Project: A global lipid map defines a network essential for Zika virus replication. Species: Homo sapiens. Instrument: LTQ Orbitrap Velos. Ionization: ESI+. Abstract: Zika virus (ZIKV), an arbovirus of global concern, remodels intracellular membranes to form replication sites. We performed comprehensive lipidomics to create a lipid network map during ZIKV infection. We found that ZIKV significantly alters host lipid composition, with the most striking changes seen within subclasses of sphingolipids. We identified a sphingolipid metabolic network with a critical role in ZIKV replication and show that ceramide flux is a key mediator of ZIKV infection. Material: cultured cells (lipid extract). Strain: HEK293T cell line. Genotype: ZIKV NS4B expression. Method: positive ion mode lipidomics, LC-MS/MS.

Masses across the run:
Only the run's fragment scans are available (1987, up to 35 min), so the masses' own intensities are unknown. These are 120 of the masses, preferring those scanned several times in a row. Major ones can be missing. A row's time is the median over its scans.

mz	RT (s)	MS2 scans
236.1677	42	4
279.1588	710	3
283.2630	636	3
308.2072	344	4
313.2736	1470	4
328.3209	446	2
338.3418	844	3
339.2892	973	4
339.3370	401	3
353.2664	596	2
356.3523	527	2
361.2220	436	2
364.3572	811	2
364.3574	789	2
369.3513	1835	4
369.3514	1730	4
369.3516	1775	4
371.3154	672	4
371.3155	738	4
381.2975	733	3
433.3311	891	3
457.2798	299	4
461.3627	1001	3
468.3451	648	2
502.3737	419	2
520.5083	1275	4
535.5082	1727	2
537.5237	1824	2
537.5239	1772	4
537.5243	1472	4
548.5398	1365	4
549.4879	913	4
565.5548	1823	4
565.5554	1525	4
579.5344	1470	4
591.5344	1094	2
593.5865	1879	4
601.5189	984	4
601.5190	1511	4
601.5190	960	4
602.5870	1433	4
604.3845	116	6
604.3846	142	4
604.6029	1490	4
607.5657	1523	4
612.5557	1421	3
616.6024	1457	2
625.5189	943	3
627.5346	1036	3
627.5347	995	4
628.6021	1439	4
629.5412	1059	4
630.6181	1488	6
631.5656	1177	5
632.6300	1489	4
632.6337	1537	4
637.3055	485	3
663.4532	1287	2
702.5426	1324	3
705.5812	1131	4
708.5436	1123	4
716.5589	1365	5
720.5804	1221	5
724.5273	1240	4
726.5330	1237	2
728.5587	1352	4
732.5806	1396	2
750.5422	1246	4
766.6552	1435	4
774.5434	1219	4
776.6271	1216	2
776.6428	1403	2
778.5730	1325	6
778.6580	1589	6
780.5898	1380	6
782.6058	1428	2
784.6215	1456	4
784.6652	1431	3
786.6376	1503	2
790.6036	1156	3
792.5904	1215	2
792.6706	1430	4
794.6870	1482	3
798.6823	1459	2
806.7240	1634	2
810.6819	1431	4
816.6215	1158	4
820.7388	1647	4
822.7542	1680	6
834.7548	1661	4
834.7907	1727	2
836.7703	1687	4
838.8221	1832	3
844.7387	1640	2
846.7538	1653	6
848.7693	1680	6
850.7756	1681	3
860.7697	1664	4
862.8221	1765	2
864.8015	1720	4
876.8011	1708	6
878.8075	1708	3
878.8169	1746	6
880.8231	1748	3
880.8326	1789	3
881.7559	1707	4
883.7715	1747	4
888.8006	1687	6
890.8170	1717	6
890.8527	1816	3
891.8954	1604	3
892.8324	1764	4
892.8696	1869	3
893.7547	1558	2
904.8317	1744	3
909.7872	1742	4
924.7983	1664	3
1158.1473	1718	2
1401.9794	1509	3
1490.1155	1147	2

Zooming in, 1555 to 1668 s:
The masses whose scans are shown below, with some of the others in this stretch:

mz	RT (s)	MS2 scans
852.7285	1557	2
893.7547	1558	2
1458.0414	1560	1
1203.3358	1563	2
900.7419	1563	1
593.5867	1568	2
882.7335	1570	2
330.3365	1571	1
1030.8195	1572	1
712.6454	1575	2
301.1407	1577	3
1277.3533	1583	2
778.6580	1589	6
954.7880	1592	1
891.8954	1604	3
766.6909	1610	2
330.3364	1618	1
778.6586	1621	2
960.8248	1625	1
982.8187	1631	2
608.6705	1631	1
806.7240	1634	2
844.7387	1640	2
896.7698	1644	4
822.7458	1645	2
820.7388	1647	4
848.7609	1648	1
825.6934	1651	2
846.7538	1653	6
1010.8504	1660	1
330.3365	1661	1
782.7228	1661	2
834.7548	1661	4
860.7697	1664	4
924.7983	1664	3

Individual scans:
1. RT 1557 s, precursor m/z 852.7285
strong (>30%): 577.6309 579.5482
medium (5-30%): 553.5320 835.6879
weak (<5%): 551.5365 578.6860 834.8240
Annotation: Composition C51H98NO8+; not identified further. This scan alone may not settle the call.

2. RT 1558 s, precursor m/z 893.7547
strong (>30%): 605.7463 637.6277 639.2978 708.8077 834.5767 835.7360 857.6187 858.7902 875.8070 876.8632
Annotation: Composition C53H101N2O8+; not identified further. This ion alone may not settle the call.

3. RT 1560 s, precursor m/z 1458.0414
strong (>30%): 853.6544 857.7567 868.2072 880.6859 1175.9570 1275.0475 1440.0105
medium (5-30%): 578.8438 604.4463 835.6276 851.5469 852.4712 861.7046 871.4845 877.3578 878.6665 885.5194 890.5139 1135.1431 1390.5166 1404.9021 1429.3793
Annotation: Best ion formula, uncertain: C81H151O17P2+. This ion alone may not settle the call.

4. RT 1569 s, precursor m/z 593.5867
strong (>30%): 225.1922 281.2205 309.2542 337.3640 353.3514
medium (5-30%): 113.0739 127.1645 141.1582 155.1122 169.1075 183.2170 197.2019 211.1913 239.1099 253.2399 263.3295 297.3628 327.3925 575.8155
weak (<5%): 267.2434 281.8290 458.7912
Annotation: Best ion formula, uncertain: C39H77O3+. This ion alone may not settle the call. Much of the strong signal is not assigned to this ion.

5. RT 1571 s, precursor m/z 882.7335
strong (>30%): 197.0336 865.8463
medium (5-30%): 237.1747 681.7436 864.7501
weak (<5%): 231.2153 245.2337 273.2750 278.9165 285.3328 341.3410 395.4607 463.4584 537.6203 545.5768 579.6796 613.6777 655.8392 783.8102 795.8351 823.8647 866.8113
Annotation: Composition C59H96NO4+; not identified further. This scan alone may not settle the call.

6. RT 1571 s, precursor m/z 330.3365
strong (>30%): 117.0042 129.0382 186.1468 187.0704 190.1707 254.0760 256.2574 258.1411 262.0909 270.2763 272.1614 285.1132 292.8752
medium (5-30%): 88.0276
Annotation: Best ion formula, uncertain: C20H44NO2+.

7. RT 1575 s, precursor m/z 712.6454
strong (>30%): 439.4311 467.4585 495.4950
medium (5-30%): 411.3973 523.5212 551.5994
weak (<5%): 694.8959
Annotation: Composition C43H86NO6+; not identified further. This scan alone may not settle the call.

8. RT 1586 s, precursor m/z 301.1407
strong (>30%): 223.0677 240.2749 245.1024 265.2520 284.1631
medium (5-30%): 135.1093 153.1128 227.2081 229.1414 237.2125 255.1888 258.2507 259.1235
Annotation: Best ion formula, uncertain: C16H22NaO4+. This scan alone may not settle the call. Much of the strong signal is not assigned to this ion.

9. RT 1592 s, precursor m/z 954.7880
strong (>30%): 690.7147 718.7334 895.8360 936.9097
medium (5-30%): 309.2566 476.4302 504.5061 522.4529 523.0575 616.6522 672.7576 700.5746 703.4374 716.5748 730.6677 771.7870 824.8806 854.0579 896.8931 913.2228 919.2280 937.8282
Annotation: Assigned product ions: 690.7147 C46H92NO2+, 476.4302 C27H58NO5+, 309.2566 C16H38O3P+. Best ion formula, uncertain: C56H109NO8P+.

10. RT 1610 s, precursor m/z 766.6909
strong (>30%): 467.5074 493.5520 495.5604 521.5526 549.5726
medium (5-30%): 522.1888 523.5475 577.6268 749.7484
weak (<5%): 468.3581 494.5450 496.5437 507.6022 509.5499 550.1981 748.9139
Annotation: Best ion formula, uncertain: C47H92NO6+. This scan alone may not settle the call.

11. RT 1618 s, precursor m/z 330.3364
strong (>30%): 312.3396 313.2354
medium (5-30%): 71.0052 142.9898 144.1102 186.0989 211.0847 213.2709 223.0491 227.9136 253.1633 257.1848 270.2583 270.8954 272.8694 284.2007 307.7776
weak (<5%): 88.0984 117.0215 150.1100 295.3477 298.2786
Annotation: Best ion formula, uncertain: C20H44NO2+.

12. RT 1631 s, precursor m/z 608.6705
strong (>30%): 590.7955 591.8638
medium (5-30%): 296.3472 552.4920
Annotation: Reads as inorganic or metal-containing ion. This scan alone may not settle the call.

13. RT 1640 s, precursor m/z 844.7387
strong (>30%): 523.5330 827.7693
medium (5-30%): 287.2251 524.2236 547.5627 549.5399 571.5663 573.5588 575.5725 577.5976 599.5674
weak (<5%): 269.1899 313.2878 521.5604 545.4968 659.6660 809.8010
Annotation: Peaks explained: 571.5663 C36H75O4+, 549.5399 C40H69+, 269.1899 C19H25O+. Best ion formula, uncertain: C53H98NO6+.

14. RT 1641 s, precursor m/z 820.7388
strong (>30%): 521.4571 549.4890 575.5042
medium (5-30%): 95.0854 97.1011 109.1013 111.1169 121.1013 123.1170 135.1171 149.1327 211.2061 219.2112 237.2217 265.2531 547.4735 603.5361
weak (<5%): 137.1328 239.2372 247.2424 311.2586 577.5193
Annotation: [M+NH4]+ of TG 48:2, C51H94O6 (rule-based lipid annotation).

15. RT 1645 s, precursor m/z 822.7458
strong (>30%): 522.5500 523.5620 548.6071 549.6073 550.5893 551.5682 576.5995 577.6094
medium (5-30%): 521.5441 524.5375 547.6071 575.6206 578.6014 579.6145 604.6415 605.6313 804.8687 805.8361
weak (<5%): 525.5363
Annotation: Composition C51H98NO6+; not identified further. The selected precursor is its M+2 isotope peak.

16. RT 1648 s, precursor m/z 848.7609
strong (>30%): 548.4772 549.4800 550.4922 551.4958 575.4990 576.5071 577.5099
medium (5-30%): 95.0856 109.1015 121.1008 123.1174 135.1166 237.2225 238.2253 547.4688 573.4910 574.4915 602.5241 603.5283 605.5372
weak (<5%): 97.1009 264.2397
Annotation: Composition C53H100NO6+; not identified further. The selected precursor is its M+2 isotope peak.

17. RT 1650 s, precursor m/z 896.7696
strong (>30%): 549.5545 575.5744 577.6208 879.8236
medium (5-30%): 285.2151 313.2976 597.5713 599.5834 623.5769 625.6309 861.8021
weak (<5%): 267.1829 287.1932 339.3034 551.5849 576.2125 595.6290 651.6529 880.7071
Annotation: Assigned product ions: 625.6309 C44H81O+, 623.5769 C43H75O2+. Best ion formula, uncertain: C57H102NO6+.

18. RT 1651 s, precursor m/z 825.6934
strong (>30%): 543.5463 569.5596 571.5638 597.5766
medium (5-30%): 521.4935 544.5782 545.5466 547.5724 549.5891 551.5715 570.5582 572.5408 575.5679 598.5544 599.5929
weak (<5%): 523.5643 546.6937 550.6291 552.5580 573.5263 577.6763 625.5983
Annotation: Appears at about the same time as scan 14, and the two masses fit one molecule, C51H94O6, as [M+NH4]+ there and [M+Na]+ here. That would make the ion C51H94NaO6+.

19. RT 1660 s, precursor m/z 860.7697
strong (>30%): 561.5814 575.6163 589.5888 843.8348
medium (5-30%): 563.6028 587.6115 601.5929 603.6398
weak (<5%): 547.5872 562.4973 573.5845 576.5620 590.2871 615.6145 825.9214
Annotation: Best ion formula, uncertain: C54H102NO6+. This scan alone may not settle the call.

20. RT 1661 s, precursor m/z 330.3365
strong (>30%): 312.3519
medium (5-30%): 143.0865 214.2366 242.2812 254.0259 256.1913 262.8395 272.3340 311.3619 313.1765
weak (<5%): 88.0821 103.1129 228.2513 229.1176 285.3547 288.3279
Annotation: Best ion formula, uncertain: C20H44NO2+.

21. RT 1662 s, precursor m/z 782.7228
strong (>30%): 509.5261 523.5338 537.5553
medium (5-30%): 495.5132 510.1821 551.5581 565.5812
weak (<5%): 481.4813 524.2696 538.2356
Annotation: Composition C48H96NO6+; not identified further. This scan alone may not settle the call.

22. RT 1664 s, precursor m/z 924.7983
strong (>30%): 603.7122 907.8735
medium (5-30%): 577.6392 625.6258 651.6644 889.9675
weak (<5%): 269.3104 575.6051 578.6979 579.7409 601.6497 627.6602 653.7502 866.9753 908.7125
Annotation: Best ion formula, uncertain: C59H106NO6+. This scan alone may not settle the call.

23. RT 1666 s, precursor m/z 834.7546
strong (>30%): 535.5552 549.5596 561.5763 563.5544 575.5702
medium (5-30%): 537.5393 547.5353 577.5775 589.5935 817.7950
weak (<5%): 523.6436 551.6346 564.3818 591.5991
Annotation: Composition C52H100NO6+; not identified further. This scan alone may not settle the call.

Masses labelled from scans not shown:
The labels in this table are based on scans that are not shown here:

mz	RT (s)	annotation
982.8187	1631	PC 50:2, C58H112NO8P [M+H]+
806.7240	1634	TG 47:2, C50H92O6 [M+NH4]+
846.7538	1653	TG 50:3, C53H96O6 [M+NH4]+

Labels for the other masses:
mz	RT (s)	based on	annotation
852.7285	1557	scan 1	probably C51H98NO8+
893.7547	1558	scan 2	probably C53H101N2O8+
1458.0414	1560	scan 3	tentatively C81H151O17P2+
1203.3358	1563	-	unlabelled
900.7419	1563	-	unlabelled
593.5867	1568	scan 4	tentatively C39H77O3+ (the spectrum may be mixed)
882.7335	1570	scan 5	probably C59H96NO4+
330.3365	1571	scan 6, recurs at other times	tentatively C20H44NO2+ (perhaps background, or a peak's tail)
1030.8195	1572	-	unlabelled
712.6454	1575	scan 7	probably C43H86NO6+
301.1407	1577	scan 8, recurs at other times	tentatively C16H22NaO4+ (the spectrum may be mixed) (perhaps background, or a peak's tail)
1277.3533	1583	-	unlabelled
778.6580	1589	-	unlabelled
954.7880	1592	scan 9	tentatively C56H109NO8P+
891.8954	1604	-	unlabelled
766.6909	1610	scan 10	tentatively C47H92NO6+
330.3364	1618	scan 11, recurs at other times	tentatively C20H44NO2+ (perhaps background, or a peak's tail)
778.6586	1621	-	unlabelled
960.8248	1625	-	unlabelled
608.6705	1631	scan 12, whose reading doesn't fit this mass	unlabelled
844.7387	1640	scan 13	tentatively C53H98NO6+
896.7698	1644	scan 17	tentatively C57H102NO6+
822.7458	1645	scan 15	perhaps an isotope peak of C51H98NO6+
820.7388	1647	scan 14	TG 48:2, C51H94O6 [M+NH4]+
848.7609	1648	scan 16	perhaps an isotope peak of C53H100NO6+
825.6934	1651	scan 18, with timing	probably [M+Na]+ of the molecule that gives 820.7388 (TG 48:2)
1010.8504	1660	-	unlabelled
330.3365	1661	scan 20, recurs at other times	tentatively C20H44NO2+ (perhaps background, or a peak's tail)
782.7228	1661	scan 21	probably C48H96NO6+
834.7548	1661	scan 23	probably C52H100NO6+
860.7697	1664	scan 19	tentatively C54H102NO6+
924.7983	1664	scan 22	tentatively C59H106NO6+

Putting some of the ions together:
- At 1647 s, 2 masses probably come from one molecule, TG 48:2 (C51H94O6): 820.7388 [M+NH4]+ and 825.6934 [M+Na]+.